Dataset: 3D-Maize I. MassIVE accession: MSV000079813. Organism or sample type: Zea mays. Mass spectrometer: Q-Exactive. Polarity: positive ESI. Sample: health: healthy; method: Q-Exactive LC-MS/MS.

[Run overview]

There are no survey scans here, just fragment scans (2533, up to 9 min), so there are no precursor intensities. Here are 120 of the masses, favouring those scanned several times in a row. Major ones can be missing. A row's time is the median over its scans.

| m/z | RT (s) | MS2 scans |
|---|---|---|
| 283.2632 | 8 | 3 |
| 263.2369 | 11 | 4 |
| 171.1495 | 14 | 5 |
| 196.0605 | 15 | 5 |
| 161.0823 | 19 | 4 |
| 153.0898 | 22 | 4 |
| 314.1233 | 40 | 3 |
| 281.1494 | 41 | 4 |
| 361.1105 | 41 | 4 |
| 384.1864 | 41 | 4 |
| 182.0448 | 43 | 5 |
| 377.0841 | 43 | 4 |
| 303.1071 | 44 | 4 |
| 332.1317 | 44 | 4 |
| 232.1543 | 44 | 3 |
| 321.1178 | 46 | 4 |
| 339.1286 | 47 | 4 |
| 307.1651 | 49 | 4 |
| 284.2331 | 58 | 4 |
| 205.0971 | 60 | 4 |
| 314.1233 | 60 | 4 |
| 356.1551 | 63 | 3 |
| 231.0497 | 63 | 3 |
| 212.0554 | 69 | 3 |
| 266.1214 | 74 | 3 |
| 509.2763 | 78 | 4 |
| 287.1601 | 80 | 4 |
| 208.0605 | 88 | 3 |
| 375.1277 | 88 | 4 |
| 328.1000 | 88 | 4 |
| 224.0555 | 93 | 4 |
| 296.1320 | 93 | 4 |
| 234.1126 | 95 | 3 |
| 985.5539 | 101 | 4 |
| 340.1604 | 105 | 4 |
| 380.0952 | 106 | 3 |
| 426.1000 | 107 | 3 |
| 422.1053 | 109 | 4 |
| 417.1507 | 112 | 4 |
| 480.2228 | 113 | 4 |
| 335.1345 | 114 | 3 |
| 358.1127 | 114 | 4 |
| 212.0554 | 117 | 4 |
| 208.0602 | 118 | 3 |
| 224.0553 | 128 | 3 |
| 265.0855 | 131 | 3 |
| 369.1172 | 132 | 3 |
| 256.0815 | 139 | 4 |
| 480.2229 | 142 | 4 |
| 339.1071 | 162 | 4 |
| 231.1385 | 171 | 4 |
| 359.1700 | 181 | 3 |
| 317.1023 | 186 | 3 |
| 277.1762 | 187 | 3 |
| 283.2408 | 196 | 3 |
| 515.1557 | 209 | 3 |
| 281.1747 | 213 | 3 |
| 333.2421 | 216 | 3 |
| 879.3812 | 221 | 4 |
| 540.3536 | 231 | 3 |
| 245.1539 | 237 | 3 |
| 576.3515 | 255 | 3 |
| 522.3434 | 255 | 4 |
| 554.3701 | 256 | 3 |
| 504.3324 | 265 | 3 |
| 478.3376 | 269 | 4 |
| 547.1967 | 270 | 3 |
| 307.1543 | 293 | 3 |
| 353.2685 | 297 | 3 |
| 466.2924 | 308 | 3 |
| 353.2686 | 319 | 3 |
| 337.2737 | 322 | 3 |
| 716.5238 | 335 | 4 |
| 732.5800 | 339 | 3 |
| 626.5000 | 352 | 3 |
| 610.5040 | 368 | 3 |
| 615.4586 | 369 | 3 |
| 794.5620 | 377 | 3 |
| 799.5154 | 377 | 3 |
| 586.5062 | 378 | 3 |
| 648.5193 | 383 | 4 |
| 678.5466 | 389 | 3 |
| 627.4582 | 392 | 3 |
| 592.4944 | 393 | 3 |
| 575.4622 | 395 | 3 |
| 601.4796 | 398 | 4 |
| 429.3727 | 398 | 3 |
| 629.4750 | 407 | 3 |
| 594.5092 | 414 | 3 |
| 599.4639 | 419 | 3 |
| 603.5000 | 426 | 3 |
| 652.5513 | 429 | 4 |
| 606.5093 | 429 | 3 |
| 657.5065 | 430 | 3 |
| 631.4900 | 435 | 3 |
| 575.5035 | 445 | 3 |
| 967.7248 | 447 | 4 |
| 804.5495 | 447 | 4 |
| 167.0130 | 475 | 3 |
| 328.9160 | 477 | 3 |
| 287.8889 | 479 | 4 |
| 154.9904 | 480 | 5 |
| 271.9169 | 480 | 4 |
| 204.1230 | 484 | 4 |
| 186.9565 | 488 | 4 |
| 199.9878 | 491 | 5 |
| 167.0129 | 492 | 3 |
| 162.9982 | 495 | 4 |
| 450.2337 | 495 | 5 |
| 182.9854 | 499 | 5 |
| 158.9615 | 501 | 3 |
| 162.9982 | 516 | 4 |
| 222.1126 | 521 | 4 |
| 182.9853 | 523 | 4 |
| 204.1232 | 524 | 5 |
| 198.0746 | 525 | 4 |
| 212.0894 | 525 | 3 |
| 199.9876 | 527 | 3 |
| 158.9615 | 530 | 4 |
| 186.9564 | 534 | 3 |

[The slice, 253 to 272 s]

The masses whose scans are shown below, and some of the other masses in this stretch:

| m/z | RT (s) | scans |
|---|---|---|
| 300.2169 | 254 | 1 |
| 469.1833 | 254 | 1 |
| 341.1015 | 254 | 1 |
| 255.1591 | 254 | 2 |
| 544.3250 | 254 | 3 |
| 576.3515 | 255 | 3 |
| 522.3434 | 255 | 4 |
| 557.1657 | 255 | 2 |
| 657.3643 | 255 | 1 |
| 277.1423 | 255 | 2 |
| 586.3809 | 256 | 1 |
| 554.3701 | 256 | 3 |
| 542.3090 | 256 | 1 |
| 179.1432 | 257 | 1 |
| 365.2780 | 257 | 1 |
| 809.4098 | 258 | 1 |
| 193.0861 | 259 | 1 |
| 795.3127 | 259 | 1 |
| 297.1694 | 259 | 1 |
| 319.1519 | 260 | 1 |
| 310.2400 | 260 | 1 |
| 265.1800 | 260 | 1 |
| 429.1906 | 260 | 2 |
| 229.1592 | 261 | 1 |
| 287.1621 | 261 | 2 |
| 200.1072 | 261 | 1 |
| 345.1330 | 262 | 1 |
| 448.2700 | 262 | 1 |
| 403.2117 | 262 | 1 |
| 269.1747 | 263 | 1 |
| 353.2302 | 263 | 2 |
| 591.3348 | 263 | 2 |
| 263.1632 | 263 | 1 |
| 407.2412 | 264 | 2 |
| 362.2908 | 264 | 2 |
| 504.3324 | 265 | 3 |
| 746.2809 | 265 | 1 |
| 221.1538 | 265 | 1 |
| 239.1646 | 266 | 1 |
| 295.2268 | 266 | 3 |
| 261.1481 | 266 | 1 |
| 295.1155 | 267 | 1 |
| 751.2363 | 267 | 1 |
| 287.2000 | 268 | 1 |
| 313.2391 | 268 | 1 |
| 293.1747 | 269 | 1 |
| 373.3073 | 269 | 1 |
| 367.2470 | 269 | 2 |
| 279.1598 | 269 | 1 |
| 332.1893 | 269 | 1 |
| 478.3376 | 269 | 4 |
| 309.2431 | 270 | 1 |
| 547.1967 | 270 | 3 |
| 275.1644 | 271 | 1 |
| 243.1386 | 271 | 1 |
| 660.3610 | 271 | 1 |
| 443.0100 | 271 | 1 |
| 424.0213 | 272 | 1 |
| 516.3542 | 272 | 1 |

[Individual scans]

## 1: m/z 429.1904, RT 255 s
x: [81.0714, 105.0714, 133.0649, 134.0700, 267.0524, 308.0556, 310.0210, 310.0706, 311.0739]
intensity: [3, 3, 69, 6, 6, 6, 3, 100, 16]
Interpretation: Best ion formula, uncertain: C24H29O7+. Some main peaks are unassigned, so the spectrum may be mixed.

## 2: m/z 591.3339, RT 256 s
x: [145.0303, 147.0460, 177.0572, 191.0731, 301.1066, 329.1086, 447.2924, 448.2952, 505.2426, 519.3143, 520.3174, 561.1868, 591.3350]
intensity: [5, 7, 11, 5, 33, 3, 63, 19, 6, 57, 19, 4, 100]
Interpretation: C27H52NaO12+; most likely C27H52O12 as [M+Na]+. No structure assigned. Class: Carboxylic acids and derivatives. This ion alone may not settle the call.
Fragment ions:
591.3350: precursor
519.3143: C24H48NaO10+ (loss of C3H4O2)
447.2924: C21H44NaO8+
329.1086: C11H21O11+

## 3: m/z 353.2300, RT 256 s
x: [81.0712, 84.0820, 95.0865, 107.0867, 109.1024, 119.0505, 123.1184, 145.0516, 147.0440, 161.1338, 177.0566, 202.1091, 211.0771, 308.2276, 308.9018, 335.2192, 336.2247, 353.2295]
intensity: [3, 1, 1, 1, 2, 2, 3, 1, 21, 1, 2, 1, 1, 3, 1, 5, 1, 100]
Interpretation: Best ion formula, uncertain: C18H34NaO5+. This ion alone may not settle the call.

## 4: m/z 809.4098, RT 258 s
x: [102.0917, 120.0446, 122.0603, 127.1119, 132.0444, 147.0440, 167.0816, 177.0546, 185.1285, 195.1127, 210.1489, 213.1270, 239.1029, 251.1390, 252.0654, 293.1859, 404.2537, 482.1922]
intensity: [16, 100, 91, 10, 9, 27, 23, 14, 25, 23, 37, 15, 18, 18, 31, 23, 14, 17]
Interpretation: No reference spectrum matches. No confident formula. Low-mass fragments fit 122.0603 C7H8NO+, 102.0917 C5H12NO+.

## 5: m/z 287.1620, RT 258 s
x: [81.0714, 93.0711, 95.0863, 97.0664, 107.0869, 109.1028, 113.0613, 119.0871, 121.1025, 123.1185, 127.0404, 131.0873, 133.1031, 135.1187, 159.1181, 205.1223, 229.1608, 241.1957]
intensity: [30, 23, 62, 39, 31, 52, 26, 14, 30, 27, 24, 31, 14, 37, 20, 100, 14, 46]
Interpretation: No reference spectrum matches. No confident formula. Low-mass fragments fit 95.0863 C7H11+.

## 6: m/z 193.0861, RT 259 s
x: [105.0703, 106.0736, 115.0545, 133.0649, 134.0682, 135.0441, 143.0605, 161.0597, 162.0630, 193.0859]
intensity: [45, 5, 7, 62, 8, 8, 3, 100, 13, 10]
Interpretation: The ion is C11H13O3+.
Fragment ions:
193.0859: precursor
161.0597: C10H9O2+ (loss of CH4O)
135.0441: C8H7O2+ (loss of C3H6O)
133.0649: C9H9O+ (loss of C2H4O2)
115.0545: C9H7+ (loss of C2H6O3)
105.0703: C8H9+ (loss of C3H4O3)

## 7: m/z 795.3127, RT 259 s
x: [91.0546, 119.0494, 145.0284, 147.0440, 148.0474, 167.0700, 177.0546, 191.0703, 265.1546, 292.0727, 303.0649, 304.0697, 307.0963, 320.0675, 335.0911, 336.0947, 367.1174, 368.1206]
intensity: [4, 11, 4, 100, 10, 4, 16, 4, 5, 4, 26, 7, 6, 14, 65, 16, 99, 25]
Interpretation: Best ion formula, uncertain: C44H47N2O12+.
Fragment ions:
367.1174: C21H19O6+
335.0911: C20H15O5+
320.0675: C19H12O5+•
307.0963: C19H15O4+
303.0649: C19H11O4+
265.1546: C14H21N2O3+
177.0546: C10H9O3+
167.0700: C9H11O3+
147.0440: C9H7O2+
119.0494: C8H7O+

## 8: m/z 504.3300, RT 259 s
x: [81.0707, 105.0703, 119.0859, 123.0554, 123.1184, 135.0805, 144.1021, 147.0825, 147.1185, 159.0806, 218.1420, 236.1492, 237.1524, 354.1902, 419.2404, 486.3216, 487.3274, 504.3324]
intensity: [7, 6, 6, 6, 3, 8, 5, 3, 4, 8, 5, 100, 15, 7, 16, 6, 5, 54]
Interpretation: The ion is C29H46NO6+.
Fragment ions:
504.3324: precursor
486.3216: C29H44NO5+ (loss of H2O)
354.1902: C18H28NO6+
236.1492: C10H22NO5+
159.0806: C11H11O+
144.1021: C7H14NO2+
135.0805: C9H11O+
119.0859: C9H11+
105.0703: C8H9+
81.0707: C6H9+

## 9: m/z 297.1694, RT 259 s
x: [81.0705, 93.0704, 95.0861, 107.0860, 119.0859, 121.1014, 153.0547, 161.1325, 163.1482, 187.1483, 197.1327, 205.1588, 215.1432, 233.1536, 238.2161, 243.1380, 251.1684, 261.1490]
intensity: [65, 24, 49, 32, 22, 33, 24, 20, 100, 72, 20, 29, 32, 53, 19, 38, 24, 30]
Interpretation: C16H25O5+; most likely C16H24O5 as [M+H]+. No structure assigned.
Fragment ions:
261.1490: C16H21O3+ (loss of 2 H2O)
243.1380: C16H19O2+ (loss of 3 H2O)
233.1536: C15H21O2+ (loss of CH2O2 + H2O)
215.1432: C15H19O+
205.1588: C14H21O+ (loss of C2H4O4)
197.1327: C15H17+
187.1483: C14H19+
163.1482: C12H19+
161.1325: C12H17+
153.0547: C8H9O3+
121.1014: C9H13+
119.0859: C9H11+
107.0860: C8H11+
95.0861: C7H11+
93.0704: C7H9+
81.0705: C6H9+

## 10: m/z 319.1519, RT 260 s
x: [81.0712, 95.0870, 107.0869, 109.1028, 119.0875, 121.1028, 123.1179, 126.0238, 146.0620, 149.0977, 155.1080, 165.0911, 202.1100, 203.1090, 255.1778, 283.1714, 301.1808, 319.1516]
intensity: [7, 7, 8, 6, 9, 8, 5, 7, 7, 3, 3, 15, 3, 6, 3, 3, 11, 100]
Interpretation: Elutes with scan 9, and the two masses fit one molecule, C16H24O5, as [M+H]+ there and [M+Na]+ here. So this ion is probably C16H24NaO5+.

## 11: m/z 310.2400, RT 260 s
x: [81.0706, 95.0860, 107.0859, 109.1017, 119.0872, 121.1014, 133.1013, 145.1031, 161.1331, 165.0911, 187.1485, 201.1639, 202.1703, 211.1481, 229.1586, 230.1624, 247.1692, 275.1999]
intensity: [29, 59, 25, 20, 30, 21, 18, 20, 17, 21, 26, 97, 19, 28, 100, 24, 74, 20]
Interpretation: Best ion formula, uncertain: C18H32NO3+.
Fragment ions:
275.1999: C18H27O2+ (loss of H2O + NH3)
247.1692: C16H23O2+
229.1586: C16H21O+
211.1481: C16H19+
201.1639: C15H21+
165.0911: C10H13O2+
161.1331: C12H17+
133.1013: C10H13+
121.1014: C9H13+
109.1017: C8H13+
107.0859: C8H11+
95.0860: C7H11+
81.0706: C6H9+

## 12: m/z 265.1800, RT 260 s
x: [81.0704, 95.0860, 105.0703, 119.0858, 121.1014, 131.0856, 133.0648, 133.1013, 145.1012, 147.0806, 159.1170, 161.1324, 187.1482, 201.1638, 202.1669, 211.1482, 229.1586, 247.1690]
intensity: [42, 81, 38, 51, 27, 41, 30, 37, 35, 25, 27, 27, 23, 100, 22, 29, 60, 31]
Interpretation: Level 3: related to the [M+H-H2O]+ ion of 12,15-dihydroxy-7-methyl-8-oxabicyclo[11.3.0]hexadeca-2,10-dien-9-one, CC1CCCC=CC2CC(O)CC2C(O)C=CC(=O)O1, with +H2 (+2.0157 Da). Ion formula C16H25O3+. The formula is firmer than the structure.
Fragment ions:
247.1690: C16H23O2+ (loss of H2O)
229.1586: C16H21O+ (loss of 2 H2O)
211.1482: C16H19+ (loss of 3 H2O)
201.1638: C15H21+ (loss of CH2O2 + H2O)
187.1482: C14H19+ (loss of C2H6O3)
161.1324: C12H17+
159.1170: C12H15+
147.0806: C10H11O+
145.1012: C11H13+
133.1013: C10H13+
133.0648: C9H9O+
131.0856: C10H11+
121.1014: C9H13+
119.0858: C9H11+
105.0703: C8H9+
95.0860: C7H11+
81.0704: C6H9+

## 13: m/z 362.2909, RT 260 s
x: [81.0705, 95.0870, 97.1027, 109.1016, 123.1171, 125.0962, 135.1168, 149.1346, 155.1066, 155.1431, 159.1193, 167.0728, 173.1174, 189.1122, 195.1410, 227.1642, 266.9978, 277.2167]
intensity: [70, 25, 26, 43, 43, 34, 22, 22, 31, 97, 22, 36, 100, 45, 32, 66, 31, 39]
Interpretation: Tentatively the lipid FA 19:1;O3 (C19H36O5, [M+NH4]+).
Fragment ions:
277.2167: C18H29O2+
189.1122: C9H17O4+
173.1174: C9H17O3+
155.1431: C10H19O+
155.1066: C9H15O2+
135.1168: C10H15+
125.0962: C8H13O+
123.1171: C9H15+
109.1016: C8H13+
81.0705: C6H9+

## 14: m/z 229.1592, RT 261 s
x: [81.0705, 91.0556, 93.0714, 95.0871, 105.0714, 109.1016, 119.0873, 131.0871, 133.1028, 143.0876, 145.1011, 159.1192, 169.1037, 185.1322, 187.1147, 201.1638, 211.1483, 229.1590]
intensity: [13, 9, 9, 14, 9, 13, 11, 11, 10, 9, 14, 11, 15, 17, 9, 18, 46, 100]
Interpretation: The ion is C16H21O+. May be an in-source fragment.

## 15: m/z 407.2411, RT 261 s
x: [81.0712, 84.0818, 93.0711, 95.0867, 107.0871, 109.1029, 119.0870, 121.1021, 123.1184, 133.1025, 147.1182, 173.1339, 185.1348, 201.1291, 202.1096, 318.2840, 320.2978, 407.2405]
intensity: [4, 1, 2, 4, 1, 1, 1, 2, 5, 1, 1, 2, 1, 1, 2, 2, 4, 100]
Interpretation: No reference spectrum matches. No confident formula. Low-mass fragments fit 121.1021 C9H13+, 84.0818 C5H10N+. Commonly read as 84.0818 (lysine or pipecolate immonium), though other structures fit.

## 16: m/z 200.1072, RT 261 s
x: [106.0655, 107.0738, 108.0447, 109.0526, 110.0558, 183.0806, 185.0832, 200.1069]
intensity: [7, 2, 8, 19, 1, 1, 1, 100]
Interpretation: C13H14NO+; most likely C13H13NO as [M+H]+. No structure assigned.
Fragment ions:
200.1069: precursor
109.0526: C6H7NO+•
108.0447: C6H6NO+ (loss of C7H8)
107.0738: C7H9N+•
106.0655: C7H8N+ (loss of C6H6O)

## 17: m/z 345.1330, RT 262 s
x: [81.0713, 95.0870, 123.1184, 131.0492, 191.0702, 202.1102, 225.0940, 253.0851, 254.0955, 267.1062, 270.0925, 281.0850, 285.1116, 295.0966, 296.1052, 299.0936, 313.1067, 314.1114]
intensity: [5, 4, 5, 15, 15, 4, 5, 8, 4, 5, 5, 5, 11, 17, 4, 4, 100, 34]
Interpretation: The ion is C19H21O6+.
Fragment ions:
313.1067: C18H17O5+ (loss of CH4O)
299.0936: C17H15O5+ (loss of C2H6O)
295.0966: C18H15O4+
285.1116: C17H17O4+ (loss of C2H4O2)
191.0702: C11H11O3+
131.0492: C9H7O+

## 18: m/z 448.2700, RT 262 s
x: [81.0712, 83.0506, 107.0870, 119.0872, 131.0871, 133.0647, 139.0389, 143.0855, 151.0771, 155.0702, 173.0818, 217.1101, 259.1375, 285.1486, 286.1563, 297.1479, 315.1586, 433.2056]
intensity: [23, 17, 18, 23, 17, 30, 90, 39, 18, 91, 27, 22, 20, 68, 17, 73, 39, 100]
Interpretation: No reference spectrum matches. No confident formula. Low-mass fragments fit 143.0855 C11H11+.

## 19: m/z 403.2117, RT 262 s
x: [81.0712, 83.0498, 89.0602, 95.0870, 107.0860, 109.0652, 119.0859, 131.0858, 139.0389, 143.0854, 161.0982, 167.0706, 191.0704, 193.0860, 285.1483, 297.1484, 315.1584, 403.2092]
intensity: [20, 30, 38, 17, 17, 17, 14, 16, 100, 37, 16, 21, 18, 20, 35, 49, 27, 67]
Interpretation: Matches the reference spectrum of Citreoviridin. Formula C23H30O6, ion [M+H]+, structure COc1cc(=O)oc(C=CC=CC=CC(C)=CC2(C)OC(C)C(C)(O)C2O)c1C. Ambiguous: Citreoviridin 1b (COc1cc(C=CC=CC=CC(C)=CC2(C)OC(C)C(C)(O)C2O)oc(=O)c1C) fits too.
Fragment ions:
403.2092: precursor
315.1584: C19H23O4+ (loss of C4H8O2)
297.1484: C19H21O3+
285.1483: C18H21O3+
193.0860: C11H13O3+
191.0704: C11H11O3+
167.0706: C9H11O3+
143.0854: C11H11+
139.0389: C7H7O3+
131.0858: C10H11+
119.0859: C9H11+
109.0652: C7H9O+
107.0860: C8H11+
83.0498: C5H7O+

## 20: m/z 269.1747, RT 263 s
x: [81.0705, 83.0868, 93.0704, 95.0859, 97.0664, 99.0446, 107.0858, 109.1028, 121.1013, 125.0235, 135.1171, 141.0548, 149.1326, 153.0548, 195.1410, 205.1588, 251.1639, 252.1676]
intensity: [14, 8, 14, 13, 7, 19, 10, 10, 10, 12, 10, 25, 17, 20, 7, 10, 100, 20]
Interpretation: C15H25O4+; most likely C15H24O4 as [M+H]+. No structure assigned.
Fragment ions:
251.1639: C15H23O3+ (loss of H2O)
205.1588: C14H21O+ (loss of CH2O2 + H2O)
153.0548: C8H9O3+
149.1326: C11H17+
141.0548: C7H9O3+
135.1171: C10H15+
125.0235: C6H5O3+
121.1013: C9H13+
107.0858: C8H11+
99.0446: C5H7O2+
95.0859: C7H11+
93.0704: C7H9+
81.0705: C6H9+
Ranked candidates for C15H24O4 [M+H]+:
CCCCCCCC(O)Cc1cc(O)c(C)c(=O)o1 (in silico) (0.20)
4-hydroxy-6-(7-hydroxy-7-methyloctyl)-3-methylpyran-2-one, Cc1c(O)cc(CCCCCCC(C)(C)O)oc1=O (0.08)
not listed (0.72)

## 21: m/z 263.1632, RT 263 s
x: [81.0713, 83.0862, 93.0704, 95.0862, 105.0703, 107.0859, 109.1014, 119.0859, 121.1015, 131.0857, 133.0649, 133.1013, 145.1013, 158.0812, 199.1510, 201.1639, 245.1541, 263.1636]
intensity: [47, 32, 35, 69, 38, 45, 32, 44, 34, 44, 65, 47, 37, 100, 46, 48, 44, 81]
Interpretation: The ion is C16H23O3+.

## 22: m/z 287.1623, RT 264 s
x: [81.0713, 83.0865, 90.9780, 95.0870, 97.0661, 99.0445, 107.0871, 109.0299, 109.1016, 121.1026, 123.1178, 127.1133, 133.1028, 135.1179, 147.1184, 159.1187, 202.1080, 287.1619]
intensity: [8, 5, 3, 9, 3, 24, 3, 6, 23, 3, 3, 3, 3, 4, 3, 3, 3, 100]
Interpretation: Best ion formula, uncertain: C16H24NaO3+. A better scan would help confirm this.
Fragment ions:
287.1619: precursor
135.1179: C10H15+
123.1178: C9H15+
109.1016: C8H13+
99.0445: C5H7O2+
83.0865: C6H11+

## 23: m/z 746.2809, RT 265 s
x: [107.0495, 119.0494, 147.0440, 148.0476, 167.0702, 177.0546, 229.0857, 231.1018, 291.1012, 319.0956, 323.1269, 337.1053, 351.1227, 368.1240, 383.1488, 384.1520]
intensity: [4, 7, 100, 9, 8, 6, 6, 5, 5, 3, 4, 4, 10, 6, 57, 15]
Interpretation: C40H44NO13+; most likely C40H40O13 as [M+NH4]+. No structure assigned.
Fragment ions:
383.1488: C22H23O6+
351.1227: C21H19O5+
323.1269: C20H19O4+
291.1012: C19H15O3+
231.1018: C14H15O3+
229.0857: C14H13O3+
177.0546: C10H9O3+
167.0702: C9H11O3+
147.0440: C9H7O2+
119.0494: C8H7O+

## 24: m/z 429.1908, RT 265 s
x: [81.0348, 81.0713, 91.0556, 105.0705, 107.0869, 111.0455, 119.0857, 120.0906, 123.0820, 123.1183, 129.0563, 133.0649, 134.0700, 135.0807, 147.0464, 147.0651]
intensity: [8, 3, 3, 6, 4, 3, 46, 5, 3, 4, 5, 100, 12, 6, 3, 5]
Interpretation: Best ion formula, uncertain: C24H29O7+. A better scan would help confirm this.
Fragment ions:
147.0651: C6H11O4+
135.0807: C9H11O+
133.0649: C9H9O+
119.0857: C9H11+
105.0705: C8H9+

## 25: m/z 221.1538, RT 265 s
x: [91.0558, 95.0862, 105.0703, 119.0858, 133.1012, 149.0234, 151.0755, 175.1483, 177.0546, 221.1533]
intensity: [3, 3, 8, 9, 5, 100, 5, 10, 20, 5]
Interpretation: Best ion formula, uncertain: C14H21O2+. Some main peaks are unassigned, so the spectrum may be mixed.

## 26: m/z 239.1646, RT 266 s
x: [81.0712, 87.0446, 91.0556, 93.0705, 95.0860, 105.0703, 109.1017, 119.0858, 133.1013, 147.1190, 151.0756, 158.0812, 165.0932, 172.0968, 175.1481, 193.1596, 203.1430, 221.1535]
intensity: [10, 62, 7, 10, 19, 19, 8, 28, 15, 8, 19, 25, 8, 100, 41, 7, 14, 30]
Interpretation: Best ion formula, uncertain: C14H23O3+.
Fragment ions:
221.1535: C14H21O2+ (loss of H2O)
203.1430: C14H19O+ (loss of 2 H2O)
193.1596: C13H21O+ (loss of CH2O2)
175.1481: C13H19+ (loss of CH2O2 + H2O)
151.0756: C9H11O2+ (loss of C5H12O)
133.1013: C10H13+
119.0858: C9H11+
109.1017: C8H13+
105.0703: C8H9+
95.0860: C7H11+
93.0705: C7H9+
87.0446: C4H7O2+

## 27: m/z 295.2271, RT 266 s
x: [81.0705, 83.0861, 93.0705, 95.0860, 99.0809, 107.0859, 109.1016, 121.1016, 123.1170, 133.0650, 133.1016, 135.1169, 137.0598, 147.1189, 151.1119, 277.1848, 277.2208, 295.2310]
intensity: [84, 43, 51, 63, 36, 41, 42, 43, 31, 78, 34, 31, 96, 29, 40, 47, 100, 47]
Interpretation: The ion is C18H31O3+.
Fragment ions:
151.1119: C10H15O+
137.0598: C8H9O2+
135.1169: C10H15+
133.1016: C10H13+
133.0650: C9H9O+
123.1170: C9H15+
121.1016: C9H13+
109.1016: C8H13+
107.0859: C8H11+
99.0809: C6H11O+
95.0860: C7H11+
93.0705: C7H9+
83.0861: C6H11+
81.0705: C6H9+

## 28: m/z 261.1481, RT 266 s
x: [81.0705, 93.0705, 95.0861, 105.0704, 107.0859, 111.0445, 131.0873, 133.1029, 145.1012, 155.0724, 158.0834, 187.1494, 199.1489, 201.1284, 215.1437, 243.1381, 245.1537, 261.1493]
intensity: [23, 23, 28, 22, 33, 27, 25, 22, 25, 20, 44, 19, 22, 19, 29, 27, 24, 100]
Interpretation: The ion is C16H21O3+.

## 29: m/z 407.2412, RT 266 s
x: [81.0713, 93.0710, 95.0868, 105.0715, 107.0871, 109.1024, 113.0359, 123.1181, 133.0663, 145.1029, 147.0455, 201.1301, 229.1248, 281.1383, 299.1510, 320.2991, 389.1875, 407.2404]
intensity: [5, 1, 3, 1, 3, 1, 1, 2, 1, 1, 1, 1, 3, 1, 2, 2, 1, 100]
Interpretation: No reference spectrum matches. No confident formula.

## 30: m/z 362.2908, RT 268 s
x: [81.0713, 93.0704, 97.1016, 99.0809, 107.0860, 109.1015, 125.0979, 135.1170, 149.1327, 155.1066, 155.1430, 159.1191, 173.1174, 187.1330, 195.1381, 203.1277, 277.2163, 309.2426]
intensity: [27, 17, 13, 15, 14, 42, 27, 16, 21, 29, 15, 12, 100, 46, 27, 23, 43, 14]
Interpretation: C19H40NO5+; most likely C19H36O5 as [M+NH4]+. No structure assigned.
Fragment ions:
309.2426: C19H33O3+ (loss of 2 H2O + NH3)
277.2163: C18H29O2+
203.1277: C10H19O4+
195.1381: C12H19O2+
187.1330: C10H19O3+
173.1174: C9H17O3+
155.1430: C10H19O+
155.1066: C9H15O2+
149.1327: C11H17+
135.1170: C10H15+
109.1015: C8H13+
107.0860: C8H11+
99.0809: C6H11O+
97.1016: C7H13+
93.0704: C7H9+

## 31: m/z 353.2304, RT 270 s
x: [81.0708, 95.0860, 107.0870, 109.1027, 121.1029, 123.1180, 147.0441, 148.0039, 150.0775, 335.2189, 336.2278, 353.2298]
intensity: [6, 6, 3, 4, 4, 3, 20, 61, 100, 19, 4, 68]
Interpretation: Best ion formula, uncertain: C18H34NaO5+. This ion alone may not settle the call. Some main peaks are unassigned, so the spectrum may be mixed.

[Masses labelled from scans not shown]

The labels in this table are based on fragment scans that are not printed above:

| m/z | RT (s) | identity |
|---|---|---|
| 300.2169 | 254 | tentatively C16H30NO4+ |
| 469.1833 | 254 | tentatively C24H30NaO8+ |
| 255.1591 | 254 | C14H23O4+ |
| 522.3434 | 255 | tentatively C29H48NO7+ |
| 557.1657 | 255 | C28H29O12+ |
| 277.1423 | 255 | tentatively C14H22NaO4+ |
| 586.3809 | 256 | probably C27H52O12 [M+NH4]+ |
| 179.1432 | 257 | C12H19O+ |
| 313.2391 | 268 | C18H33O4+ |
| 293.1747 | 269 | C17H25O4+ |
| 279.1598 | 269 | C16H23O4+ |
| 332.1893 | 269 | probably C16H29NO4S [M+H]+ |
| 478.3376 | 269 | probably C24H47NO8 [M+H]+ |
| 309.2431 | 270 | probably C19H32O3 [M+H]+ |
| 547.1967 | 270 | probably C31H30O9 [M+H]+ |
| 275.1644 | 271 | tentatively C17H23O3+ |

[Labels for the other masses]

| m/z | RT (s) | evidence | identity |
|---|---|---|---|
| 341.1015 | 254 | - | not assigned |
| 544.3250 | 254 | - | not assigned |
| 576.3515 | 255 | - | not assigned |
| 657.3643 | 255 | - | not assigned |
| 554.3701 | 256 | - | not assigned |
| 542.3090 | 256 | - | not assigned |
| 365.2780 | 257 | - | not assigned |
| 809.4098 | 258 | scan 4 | not assigned |
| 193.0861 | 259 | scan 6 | C11H13O3+ |
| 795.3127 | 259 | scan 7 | tentatively C44H47N2O12+ |
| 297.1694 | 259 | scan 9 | probably C16H24O5 [M+H]+ |
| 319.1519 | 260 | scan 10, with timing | probably [M+Na]+ of the molecule that gives 297.1694 (C16H24O5) |
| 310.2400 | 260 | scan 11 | tentatively C18H32NO3+ |
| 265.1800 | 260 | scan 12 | C16H25O3+ |
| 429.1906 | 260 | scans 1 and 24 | tentatively C24H29O7+ (the spectrum may be mixed) |
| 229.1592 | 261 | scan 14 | probably C16H21O+ |
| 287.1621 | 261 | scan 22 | tentatively C16H24NaO3+ |
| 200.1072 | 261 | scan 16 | probably C13H13NO [M+H]+ |
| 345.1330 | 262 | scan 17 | C19H21O6+ |
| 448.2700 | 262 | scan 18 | not assigned |
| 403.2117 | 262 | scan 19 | putatively Citreoviridin or an isomer, C23H30O6 [M+H]+ |
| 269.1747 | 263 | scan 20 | probably C15H24O4 [M+H]+ |
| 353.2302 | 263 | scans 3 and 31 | tentatively C18H34NaO5+ |
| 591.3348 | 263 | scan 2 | probably C27H52O12 [M+Na]+ |
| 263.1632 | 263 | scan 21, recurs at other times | probably C16H23O3+ (perhaps background, or a peak's tail) |
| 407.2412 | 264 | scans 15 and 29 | not assigned |
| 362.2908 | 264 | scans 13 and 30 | tentatively FA 19:1;O3, C19H36O5 [M+NH4]+ |
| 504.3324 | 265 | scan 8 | C29H46NO6+ |
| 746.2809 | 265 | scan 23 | probably C40H40O13 [M+NH4]+ |
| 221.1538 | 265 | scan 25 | tentatively C14H21O2+ (the spectrum may be mixed) |
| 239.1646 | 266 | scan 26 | tentatively C14H23O3+ |
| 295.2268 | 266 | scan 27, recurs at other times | C18H31O3+ (perhaps background, or a peak's tail) |
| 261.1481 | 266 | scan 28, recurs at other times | probably C16H21O3+ (perhaps background, or a peak's tail) |
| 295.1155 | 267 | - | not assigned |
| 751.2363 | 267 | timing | probably [M+Na]+ of the molecule that gives 746.2809 (C40H40O13) |
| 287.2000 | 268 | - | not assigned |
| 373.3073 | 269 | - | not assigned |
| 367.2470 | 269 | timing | probably [M+Na]+ of the molecule that gives 362.2908 (tentatively FA 19:1;O3) |
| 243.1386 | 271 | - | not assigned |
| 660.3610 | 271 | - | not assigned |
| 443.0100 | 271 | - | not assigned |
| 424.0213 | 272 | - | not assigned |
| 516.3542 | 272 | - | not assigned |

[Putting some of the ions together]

- At 259 s, 2 masses probably come from one molecule, C16H24O5: 297.1694 [M+H]+ and 319.1519 [M+Na]+.
- At 264 s, 2 masses probably come from one molecule, tentatively FA 19:1;O3 (C19H36O5): 362.2908 [M+NH4]+ and 367.2470 [M+Na]+.
- At 265 s, 2 masses probably come from one molecule, C40H40O13: 746.2809 [M+NH4]+ and 751.2363 [M+Na]+.